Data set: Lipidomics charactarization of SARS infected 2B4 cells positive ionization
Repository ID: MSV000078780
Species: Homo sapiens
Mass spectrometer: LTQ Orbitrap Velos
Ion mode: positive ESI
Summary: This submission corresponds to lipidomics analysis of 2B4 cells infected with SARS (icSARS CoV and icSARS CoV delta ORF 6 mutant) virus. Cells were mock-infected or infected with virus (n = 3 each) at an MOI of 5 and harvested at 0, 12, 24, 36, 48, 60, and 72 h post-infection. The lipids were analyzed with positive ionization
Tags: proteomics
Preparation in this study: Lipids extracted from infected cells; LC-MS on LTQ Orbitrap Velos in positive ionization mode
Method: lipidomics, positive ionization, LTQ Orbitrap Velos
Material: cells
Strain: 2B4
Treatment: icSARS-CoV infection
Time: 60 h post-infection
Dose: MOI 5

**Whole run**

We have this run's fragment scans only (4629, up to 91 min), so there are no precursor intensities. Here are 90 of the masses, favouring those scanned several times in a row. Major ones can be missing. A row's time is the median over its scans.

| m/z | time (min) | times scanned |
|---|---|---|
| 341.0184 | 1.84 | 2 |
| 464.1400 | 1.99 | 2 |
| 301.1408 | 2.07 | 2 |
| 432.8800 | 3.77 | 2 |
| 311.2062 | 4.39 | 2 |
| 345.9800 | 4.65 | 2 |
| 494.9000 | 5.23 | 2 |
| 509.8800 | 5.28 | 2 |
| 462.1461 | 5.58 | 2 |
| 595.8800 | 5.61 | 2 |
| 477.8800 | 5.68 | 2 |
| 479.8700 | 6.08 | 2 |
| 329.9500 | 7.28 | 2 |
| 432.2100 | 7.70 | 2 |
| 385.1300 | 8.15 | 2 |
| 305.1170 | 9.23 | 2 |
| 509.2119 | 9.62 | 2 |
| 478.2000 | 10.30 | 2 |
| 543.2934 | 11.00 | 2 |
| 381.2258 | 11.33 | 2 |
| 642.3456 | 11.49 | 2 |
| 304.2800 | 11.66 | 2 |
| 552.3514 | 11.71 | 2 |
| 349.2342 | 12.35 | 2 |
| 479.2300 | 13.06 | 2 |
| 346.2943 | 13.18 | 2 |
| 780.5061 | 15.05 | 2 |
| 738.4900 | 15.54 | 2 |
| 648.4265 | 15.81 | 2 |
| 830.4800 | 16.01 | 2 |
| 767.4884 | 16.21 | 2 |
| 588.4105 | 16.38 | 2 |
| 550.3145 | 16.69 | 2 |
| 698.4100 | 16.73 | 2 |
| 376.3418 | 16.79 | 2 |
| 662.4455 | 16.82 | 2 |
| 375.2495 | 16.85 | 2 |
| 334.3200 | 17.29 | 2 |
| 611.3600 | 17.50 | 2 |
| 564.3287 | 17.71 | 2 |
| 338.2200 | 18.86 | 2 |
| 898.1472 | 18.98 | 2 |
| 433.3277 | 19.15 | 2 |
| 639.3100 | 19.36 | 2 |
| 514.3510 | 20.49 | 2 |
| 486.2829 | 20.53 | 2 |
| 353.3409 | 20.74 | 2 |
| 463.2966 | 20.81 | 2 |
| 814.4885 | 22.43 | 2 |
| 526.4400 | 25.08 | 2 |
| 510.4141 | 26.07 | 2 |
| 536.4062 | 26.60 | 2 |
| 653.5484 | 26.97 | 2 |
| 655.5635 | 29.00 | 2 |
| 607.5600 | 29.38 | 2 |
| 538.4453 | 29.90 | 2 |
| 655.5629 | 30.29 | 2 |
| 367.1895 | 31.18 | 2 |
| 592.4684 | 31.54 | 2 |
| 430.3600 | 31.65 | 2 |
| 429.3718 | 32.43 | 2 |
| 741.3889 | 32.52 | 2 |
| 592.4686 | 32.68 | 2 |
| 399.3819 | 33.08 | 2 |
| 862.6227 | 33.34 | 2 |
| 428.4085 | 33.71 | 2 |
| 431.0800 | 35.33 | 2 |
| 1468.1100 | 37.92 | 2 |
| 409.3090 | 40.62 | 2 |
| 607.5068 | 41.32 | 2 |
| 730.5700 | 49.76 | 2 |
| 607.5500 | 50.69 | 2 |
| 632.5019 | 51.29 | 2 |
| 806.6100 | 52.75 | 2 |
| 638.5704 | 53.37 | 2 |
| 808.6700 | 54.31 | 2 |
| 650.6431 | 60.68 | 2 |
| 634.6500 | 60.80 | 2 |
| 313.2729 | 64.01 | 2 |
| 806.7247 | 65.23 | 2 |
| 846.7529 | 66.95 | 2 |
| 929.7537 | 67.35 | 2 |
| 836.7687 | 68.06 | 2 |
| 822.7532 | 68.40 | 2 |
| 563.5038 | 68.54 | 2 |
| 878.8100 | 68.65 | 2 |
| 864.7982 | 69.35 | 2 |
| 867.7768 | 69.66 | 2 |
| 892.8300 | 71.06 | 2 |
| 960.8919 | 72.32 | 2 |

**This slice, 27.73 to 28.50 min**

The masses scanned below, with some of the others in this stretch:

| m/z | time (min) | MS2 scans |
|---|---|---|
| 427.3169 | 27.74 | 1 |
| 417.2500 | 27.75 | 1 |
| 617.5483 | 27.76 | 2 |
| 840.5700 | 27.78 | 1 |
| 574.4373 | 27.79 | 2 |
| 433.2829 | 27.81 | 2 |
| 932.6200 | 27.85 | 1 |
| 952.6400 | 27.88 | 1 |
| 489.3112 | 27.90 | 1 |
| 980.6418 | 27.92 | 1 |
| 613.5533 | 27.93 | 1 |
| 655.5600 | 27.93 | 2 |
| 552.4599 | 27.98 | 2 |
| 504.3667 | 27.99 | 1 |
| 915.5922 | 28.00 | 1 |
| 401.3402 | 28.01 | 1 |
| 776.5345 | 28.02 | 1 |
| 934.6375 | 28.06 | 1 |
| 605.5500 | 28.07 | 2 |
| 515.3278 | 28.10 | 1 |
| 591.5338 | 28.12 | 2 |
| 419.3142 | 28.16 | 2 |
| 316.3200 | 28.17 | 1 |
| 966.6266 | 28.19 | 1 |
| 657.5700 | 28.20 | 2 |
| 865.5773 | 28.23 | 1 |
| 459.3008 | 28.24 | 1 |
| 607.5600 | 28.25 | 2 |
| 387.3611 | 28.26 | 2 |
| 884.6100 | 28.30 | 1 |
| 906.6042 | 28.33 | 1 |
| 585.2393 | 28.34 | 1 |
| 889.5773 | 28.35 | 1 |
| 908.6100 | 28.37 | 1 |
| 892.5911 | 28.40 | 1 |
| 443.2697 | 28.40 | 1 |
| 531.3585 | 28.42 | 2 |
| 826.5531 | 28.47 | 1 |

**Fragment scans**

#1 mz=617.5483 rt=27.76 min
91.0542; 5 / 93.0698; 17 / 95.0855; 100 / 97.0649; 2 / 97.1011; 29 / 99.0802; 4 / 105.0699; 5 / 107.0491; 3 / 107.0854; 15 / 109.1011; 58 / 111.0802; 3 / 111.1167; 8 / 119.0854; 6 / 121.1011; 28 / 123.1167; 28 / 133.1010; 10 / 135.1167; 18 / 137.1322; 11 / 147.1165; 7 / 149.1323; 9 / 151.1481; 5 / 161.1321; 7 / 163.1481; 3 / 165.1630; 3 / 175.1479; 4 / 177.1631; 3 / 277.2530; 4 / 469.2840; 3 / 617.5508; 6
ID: The ion is C40H73O4+. (p = 0.94). Class: Glycerolipids.
Peaks: m/z 91.0542 C7H7+ | m/z 93.0698 C7H9+ | m/z 95.0855 C7H11+ | m/z 97.1011 C7H13+ | m/z 105.0699 C8H9+ | m/z 107.0854 C8H11+ | m/z 109.1011 C8H13+ | m/z 111.1167 C8H15+ | m/z 119.0854 C9H11+ | m/z 121.1011 C9H13+ | m/z 123.1167 C9H15+ | m/z 133.1010 C10H13+ | m/z 135.1167 C10H15+ | m/z 137.1322 C10H17+ | m/z 147.1165 C11H15+ | m/z 149.1323 C11H17+ | m/z 151.1481 C11H19+ | m/z 161.1321 C12H17+ | m/z 175.1479 C13H19+ | m/z 617.5508 C40H73O4+ (precursor)

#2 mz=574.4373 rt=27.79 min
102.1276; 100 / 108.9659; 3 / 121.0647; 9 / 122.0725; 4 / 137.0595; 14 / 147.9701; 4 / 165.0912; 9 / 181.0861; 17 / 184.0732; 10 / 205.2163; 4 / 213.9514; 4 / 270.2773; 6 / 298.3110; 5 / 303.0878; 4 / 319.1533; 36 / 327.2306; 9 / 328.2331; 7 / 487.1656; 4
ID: Fragments with one fitting formula: 165.0912 C10H13O2+, 121.0647 C8H9O+, 102.1276 C6H16N+.

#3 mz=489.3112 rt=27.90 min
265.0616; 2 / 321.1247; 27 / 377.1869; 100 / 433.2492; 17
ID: C29H46O4P+; most likely C29H45O4P as [M+H]+. No structure assigned. (p = 0.92).
Peaks: m/z 321.1247 C17H22O4P+ | m/z 377.1869 C21H30O4P+ | m/z 433.2492 C25H38O4P+
Chance of each structure for C29H45O4P [M+H]+: bis(2,4-ditert-butylphenyl) methyl phosphate, COP(=O)(Oc1ccc(C(C)(C)C)cc1C(C)(C)C)Oc1ccc(C(C)(C)C)cc1C(C)(C)C 20% | something else 80%

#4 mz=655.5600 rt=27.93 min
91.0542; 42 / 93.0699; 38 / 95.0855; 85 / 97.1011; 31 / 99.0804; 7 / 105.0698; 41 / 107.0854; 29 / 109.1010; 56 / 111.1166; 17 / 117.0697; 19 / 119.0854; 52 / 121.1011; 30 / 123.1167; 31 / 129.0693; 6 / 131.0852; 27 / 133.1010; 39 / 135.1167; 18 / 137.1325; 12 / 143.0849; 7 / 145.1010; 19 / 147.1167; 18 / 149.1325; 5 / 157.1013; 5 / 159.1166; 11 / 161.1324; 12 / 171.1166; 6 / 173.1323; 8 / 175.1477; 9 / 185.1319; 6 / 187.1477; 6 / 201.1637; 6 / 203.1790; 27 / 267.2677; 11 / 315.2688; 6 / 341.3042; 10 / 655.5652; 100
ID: C43H75O4+; most likely C43H76O5 as [M+H-H2O]+. No structure assigned. (p = 0.97). Class: Glycerolipids.
Peaks: m/z 91.0542 C7H7+ | m/z 93.0699 C7H9+ | m/z 95.0855 C7H11+ | m/z 97.1011 C7H13+ | m/z 99.0804 C6H11O+ | m/z 105.0698 C8H9+ | m/z 107.0854 C8H11+ | m/z 109.1010 C8H13+ | m/z 111.1166 C8H15+ | m/z 117.0697 C9H9+ | m/z 119.0854 C9H11+ | m/z 121.1011 C9H13+ | m/z 123.1167 C9H15+ | m/z 129.0693 C10H9+ | m/z 131.0852 C10H11+ | m/z 133.1010 C10H13+ | m/z 135.1167 C10H15+ | m/z 137.1325 C10H17+ | m/z 143.0849 C11H11+ | m/z 145.1010 C11H13+ | m/z 147.1167 C11H15+ | m/z 149.1325 C11H17+ | m/z 157.1013 C12H13+ | m/z 159.1166 C12H15+ | m/z 161.1324 C12H17+ | m/z 171.1166 C13H15+ | m/z 173.1323 C13H17+ | m/z 175.1477 C13H19+ | m/z 185.1319 C14H17+ | m/z 187.1477 C14H19+ | m/z 201.1637 C15H21+ | m/z 203.1790 C15H23+ | m/z 267.2677 C18H35O+ | m/z 315.2688 C22H35O+ | m/z 341.3042 C21H41O3+ | m/z 655.5652 C43H75O4+ (precursor)

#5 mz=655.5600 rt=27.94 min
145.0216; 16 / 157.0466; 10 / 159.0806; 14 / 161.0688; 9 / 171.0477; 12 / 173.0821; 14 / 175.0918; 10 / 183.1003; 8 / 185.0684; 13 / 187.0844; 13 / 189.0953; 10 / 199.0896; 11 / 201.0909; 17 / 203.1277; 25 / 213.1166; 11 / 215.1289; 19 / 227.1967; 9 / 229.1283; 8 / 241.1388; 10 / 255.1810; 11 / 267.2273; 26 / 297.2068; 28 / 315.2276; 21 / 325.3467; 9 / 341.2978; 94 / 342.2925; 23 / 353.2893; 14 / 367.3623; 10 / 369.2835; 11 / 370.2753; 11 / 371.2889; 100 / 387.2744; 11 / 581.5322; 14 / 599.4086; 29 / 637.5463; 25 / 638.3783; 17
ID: Tentative composition C38H75N2O6+.

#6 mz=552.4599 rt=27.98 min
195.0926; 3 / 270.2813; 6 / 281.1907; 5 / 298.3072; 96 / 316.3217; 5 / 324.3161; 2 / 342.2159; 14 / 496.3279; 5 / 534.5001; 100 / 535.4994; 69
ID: Tentative composition C33H62NO5+. This scan alone may not settle the call. Much of the strong signal is not assigned to this ion.

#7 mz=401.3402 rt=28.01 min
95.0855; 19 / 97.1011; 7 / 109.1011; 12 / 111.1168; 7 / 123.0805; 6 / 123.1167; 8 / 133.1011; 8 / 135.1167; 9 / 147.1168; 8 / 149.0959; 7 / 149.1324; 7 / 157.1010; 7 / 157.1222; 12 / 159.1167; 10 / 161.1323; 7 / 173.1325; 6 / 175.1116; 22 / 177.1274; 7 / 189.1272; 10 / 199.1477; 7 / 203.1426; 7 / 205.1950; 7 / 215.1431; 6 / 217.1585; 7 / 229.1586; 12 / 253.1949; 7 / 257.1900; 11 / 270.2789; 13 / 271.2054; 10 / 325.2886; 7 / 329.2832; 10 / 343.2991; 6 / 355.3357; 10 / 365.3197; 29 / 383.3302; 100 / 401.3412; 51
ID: The ion is C27H45O2+. (p = 1.00). Class: Steroids and steroid derivatives.
Peaks: m/z 95.0855 C7H11+ | m/z 97.1011 C7H13+ | m/z 109.1011 C8H13+ | m/z 111.1168 C8H15+ | m/z 123.0805 C8H11O+ | m/z 123.1167 C9H15+ | m/z 133.1011 C10H13+ | m/z 135.1167 C10H15+ | m/z 147.1168 C11H15+ | m/z 149.0959 C10H13O+ | m/z 149.1324 C11H17+ | m/z 157.1010 C12H13+ | m/z 157.1222 C9H17O2+ | m/z 159.1167 C12H15+ | m/z 161.1323 C12H17+ | m/z 173.1325 C13H17+ | m/z 175.1116 C12H15O+ | m/z 177.1274 C12H17O+ | m/z 189.1272 C13H17O+ | m/z 199.1477 C15H19+ | m/z 203.1426 C14H19O+ | m/z 205.1950 C15H25+ | m/z 215.1431 C15H19O+ | m/z 217.1585 C15H21O+ | m/z 229.1586 C16H21O+ | m/z 257.1900 C18H25O+ | m/z 271.2054 C19H27O+ | m/z 325.2886 C24H37+ | m/z 329.2832 C23H37O+ | m/z 343.2991 C24H39O+ | m/z 355.3357 C26H43+ | m/z 365.3197 C27H41+ | m/z 383.3302 C27H43O+ | m/z 401.3412 C27H45O2+ (precursor)

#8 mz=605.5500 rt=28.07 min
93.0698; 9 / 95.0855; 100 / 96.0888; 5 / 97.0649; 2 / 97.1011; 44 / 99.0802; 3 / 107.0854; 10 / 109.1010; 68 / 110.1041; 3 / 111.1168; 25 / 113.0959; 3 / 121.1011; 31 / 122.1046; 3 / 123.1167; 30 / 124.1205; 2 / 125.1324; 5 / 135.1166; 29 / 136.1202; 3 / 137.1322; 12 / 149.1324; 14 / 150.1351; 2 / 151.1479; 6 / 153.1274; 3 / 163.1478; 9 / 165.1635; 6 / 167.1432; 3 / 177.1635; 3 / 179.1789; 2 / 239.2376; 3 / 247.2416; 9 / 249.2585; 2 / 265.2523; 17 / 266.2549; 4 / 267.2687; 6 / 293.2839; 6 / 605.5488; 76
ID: The ion is C39H73O4+. (p = 1.00). Class: Glycerolipids.
Peaks: m/z 93.0698 C7H9+ | m/z 95.0855 C7H11+ | m/z 97.1011 C7H13+ | m/z 107.0854 C8H11+ | m/z 109.1010 C8H13+ | m/z 111.1168 C8H15+ | m/z 121.1011 C9H13+ | m/z 123.1167 C9H15+ | m/z 125.1324 C9H17+ | m/z 135.1166 C10H15+ | m/z 137.1322 C10H17+ | m/z 149.1324 C11H17+ | m/z 151.1479 C11H19+ | m/z 163.1478 C12H19+ | m/z 165.1635 C12H21+ | m/z 247.2416 C18H31+ | m/z 265.2523 C18H33O+ | m/z 267.2687 C18H35O+ | m/z 293.2839 C20H37O+ | m/z 605.5488 C39H73O4+ (precursor)

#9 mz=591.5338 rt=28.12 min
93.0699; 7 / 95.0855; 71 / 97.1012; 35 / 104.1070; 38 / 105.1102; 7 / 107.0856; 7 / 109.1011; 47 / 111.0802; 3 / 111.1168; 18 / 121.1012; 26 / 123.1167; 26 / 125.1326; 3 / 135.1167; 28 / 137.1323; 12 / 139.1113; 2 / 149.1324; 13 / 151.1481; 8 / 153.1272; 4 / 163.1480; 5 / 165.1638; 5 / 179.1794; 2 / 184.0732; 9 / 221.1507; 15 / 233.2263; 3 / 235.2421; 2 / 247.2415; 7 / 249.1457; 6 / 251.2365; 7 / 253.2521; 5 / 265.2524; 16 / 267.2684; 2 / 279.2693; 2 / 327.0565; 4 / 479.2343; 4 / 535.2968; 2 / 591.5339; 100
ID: C38H71O4+; most likely C38H72O5 as [M+H-H2O]+. No structure assigned. (p = 0.93). Class: Glycerolipids.
Peaks: m/z 93.0699 C7H9+ | m/z 95.0855 C7H11+ | m/z 97.1012 C7H13+ | m/z 107.0856 C8H11+ | m/z 109.1011 C8H13+ | m/z 111.0802 C7H11O+ | m/z 111.1168 C8H15+ | m/z 121.1012 C9H13+ | m/z 123.1167 C9H15+ | m/z 125.1326 C9H17+ | m/z 135.1167 C10H15+ | m/z 137.1323 C10H17+ | m/z 149.1324 C11H17+ | m/z 151.1481 C11H19+ | m/z 153.1272 C10H17O+ | m/z 163.1480 C12H19+ | m/z 165.1638 C12H21+ | m/z 233.2263 C17H29+ | m/z 247.2415 C18H31+ | m/z 251.2365 C17H31O+ | m/z 253.2521 C17H33O+ | m/z 265.2524 C18H33O+ | m/z 591.5339 C38H71O4+ (precursor)

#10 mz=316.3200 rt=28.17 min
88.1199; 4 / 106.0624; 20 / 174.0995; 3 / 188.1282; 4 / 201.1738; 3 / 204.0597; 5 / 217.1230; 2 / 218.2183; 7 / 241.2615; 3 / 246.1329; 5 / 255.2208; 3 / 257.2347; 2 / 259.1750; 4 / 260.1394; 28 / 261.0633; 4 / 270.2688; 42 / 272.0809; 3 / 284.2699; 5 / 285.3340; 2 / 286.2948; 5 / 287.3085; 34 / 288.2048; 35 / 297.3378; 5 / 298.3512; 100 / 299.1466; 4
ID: Tentative composition C19H42NO2+. Much of the strong signal is not assigned to this ion.

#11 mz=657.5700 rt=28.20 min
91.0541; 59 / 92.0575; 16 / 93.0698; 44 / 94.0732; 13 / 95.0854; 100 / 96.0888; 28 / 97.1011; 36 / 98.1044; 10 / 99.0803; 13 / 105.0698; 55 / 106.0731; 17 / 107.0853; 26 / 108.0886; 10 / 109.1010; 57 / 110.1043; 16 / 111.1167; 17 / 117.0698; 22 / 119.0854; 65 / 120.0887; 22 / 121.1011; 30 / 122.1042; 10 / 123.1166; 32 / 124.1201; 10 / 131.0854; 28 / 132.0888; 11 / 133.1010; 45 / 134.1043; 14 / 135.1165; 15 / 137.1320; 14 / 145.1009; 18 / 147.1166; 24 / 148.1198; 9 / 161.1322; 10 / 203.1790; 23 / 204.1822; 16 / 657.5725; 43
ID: Fragments with one fitting formula: 161.1322 C12H17+, 147.1166 C11H15+, 145.1009 C11H13+, 137.1320 C10H17+, 135.1165 C10H15+, 133.1010 C10H13+, 131.0854 C10H11+, 123.1166 C9H15+, 121.1011 C9H13+, 119.0854 C9H11+, 117.0698 C9H9+, 111.1167 C8H15+, 109.1010 C8H13+, 107.0853 C8H11+, 105.0698 C8H9+, 99.0803 C6H11O+, 97.1011 C7H13+, 95.0854 C7H11+, 93.0698 C7H9+, 91.0541 C7H7+. Commonly read as 91.0541 (benzyl or tropylium), though other structures fit. Ranked ion formulas (unconfirmed): C45H73N2O+ 0.10.

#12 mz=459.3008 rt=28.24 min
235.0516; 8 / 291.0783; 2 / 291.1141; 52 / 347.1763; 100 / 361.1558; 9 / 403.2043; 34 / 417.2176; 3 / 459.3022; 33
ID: C28H44O3P+; most likely C28H43O3P as [M+H]+. No structure assigned. (p = 0.80). Class: Benzene and substituted derivatives.
Peaks: m/z 235.0516 C12H12O3P+ | m/z 291.1141 C16H20O3P+ | m/z 347.1763 C20H28O3P+ | m/z 459.3022 C28H44O3P+ (precursor)
Chance of each structure for C28H43O3P [M+H]+: bis(2,4-ditert-butylphenyl) hydrogen phosphite, CC(C)(C)c1ccc(OP(O)Oc2ccc(C(C)(C)C)cc2C(C)(C)C)c(C(C)(C)C)c1 24% | CC(C)(C)CC(C)(C)c1ccc(OP(O)Oc2ccc(C(C)(C)CC(C)(C)C)cc2)cc1 5% | bis(3,4-ditert-butylphenyl) hydrogen phosphite, CC(C)(C)c1ccc(OP(O)Oc2ccc(C(C)(C)C)c(C(C)(C)C)c2)cc1C(C)(C)C 5% | bis(4-tert-butylphenyl) 2-ethylhexyl phosphite, CCCCC(CC)COP(Oc1ccc(C(C)(C)C)cc1)Oc1ccc(C(C)(C)C)cc1 4% | bis(2,6-ditert-butylphenyl) hydrogen phosphite, CC(C)(C)c1cccc(C(C)(C)C)c1OP(O)Oc1c(C(C)(C)C)cccc1C(C)(C)C 4% | something else 58%

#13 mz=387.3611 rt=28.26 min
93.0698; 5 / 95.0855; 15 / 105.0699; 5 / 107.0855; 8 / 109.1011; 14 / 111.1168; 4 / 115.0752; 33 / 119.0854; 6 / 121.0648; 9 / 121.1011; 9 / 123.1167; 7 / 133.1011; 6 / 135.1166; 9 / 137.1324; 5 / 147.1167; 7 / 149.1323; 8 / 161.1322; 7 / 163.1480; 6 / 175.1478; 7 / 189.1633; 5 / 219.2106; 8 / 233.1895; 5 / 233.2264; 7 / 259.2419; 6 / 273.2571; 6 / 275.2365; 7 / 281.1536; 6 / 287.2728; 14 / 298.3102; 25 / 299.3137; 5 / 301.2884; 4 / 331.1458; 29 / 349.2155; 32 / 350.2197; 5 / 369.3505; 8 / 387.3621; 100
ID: C27H47O+; most likely C27H46O as [M+H]+. No structure assigned. (p = 0.76). Class: Steroids and steroid derivatives.
Peaks: m/z 93.0698 C7H9+ | m/z 95.0855 C7H11+ | m/z 105.0699 C8H9+ | m/z 107.0855 C8H11+ | m/z 109.1011 C8H13+ | m/z 111.1168 C8H15+ | m/z 119.0854 C9H11+ | m/z 121.0648 C8H9O+ | m/z 121.1011 C9H13+ | m/z 123.1167 C9H15+ | m/z 133.1011 C10H13+ | m/z 135.1166 C10H15+ | m/z 137.1324 C10H17+ | m/z 147.1167 C11H15+ | m/z 149.1323 C11H17+ | m/z 161.1322 C12H17+ | m/z 163.1480 C12H19+ | m/z 175.1478 C13H19+ | m/z 189.1633 C14H21+ | m/z 219.2106 C16H27+ | m/z 233.1895 C16H25O+ | m/z 233.2264 C17H29+ | m/z 259.2419 C19H31+ | m/z 273.2571 C20H33+ | m/z 275.2365 C19H31O+ | m/z 287.2728 C21H35+ | m/z 301.2884 C22H37+ | m/z 369.3505 C27H45+ | m/z 387.3621 C27H47O+ (precursor)
Chance of each structure for C27H46O [M+H]+: Cholesterol, CC(C)CCCC(C)C1CCC2C3CC=C4CC(O)CCC4(C)C3CCC12C 8% | CC(C)CCCC(C)C1CCC2(C)C3=CCC4CC(O)CCC4(C)C3CCC12 4% | something else 88%

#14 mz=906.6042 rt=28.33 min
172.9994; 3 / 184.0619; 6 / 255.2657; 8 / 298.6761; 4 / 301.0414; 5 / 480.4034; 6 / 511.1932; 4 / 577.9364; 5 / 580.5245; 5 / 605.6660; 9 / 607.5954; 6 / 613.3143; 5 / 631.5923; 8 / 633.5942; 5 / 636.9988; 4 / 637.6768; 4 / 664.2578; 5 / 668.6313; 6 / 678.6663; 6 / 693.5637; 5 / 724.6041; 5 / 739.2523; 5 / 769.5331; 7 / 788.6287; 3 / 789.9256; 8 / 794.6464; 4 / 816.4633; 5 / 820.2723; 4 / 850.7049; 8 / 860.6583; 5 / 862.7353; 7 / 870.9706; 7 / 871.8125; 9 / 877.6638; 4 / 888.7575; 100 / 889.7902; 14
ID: Tentative composition C47H89NO13P+. Much of the strong signal is not assigned to this ion.

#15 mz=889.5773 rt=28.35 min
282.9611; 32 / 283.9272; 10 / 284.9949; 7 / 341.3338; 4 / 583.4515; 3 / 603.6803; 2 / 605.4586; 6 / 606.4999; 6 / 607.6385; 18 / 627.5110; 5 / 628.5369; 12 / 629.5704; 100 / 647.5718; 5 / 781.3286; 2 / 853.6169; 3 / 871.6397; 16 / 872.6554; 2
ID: Tentatively the lipid PI 38:3 (C47H85O13P, [M+H]+). This scan alone may not settle the call. (p = 0.69).
Peaks: m/z 607.6385 C41H83O2+ | m/z 629.5704 C38H77O6+ | m/z 647.5718 C38H80O5P+

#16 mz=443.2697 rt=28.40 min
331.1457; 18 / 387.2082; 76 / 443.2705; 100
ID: Tentative composition C27H40O3P+. (p = 0.55). Class: Benzene and substituted derivatives.
Peaks: m/z 331.1457 C19H24O3P+ | m/z 387.2082 C23H32O3P+ | m/z 443.2705 C27H40O3P+ (precursor)

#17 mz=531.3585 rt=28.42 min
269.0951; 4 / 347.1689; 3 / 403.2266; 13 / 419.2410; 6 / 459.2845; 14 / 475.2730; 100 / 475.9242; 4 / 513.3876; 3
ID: Tentative composition C32H52O4P+. This scan alone may not settle the call. Much of the strong signal is not assigned to this ion.

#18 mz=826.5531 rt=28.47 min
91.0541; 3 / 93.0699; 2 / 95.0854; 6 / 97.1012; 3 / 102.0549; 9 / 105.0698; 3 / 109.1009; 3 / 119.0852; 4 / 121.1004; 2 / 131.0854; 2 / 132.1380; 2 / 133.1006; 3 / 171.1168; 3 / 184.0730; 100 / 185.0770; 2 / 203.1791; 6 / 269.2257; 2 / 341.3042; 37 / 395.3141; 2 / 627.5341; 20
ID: C45H81NO10P+; most likely C45H80NO10P as [M+H]+. No structure assigned. This scan alone may not settle the call. (p = 0.78).
Peaks: m/z 95.0854 C7H11+ | m/z 102.0549 C4H8NO2+ | m/z 119.0852 C9H11+ | m/z 184.0730 C5H15NO4P+ | m/z 203.1791 C15H23+ | m/z 341.3042 C21H41O3+ | m/z 627.5341 C41H71O4+
Chance of each structure for C45H80NO10P [M+H]+: CCCCCC=CCC=CCC=CCC=CCCCC(=O)OC(COC(=O)CCCCCCCCCCCCCCCCC)COP(=O)(O)OCCNCC(=O)O 18% | something else 82%

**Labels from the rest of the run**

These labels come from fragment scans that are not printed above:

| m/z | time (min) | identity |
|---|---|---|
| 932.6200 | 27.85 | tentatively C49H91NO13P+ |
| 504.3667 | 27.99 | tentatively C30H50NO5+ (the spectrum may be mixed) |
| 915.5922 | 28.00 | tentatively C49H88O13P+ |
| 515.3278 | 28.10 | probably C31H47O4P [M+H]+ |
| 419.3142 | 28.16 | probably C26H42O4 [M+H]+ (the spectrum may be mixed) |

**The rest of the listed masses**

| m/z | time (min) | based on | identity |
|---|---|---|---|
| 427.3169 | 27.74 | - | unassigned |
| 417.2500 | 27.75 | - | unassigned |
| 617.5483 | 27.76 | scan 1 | C40H73O4+ |
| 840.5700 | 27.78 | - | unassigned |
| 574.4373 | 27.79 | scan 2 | unassigned |
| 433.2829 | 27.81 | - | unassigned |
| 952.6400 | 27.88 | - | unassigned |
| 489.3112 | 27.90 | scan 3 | probably C29H45O4P [M+H]+ |
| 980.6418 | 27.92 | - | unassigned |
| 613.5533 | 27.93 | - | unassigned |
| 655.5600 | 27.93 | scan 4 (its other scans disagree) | probably C43H76O5 [M+H-H2O]+ |
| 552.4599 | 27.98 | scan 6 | tentatively C33H62NO5+ (the spectrum may be mixed) |
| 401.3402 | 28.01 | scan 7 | C27H45O2+ |
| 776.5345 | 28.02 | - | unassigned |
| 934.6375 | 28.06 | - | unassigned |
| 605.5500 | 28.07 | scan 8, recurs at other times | C39H73O4+ (perhaps background, or a peak's tail) |
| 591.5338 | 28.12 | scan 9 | probably C38H72O5 [M+H-H2O]+ |
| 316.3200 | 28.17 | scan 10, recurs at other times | tentatively C19H42NO2+ (the spectrum may be mixed) (perhaps background, or a peak's tail) |
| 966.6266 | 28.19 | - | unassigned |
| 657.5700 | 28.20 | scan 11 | unassigned |
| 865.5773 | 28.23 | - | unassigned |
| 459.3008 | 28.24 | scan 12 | probably C28H43O3P [M+H]+ |
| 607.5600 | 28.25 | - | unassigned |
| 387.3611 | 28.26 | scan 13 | probably C27H46O [M+H]+ |
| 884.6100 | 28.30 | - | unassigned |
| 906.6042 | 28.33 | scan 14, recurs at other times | tentatively C47H89NO13P+ (the spectrum may be mixed) (perhaps background, or a peak's tail) |
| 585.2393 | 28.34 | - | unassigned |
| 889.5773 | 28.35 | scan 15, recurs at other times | tentatively PI 38:3, C47H85O13P [M+H]+ (perhaps background, or a peak's tail) |
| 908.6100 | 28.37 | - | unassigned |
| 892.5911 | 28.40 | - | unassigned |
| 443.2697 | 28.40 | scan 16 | tentatively C27H40O3P+ |
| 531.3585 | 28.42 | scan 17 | tentatively C32H52O4P+ (the spectrum may be mixed) |
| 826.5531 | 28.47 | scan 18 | probably C45H80NO10P [M+H]+ |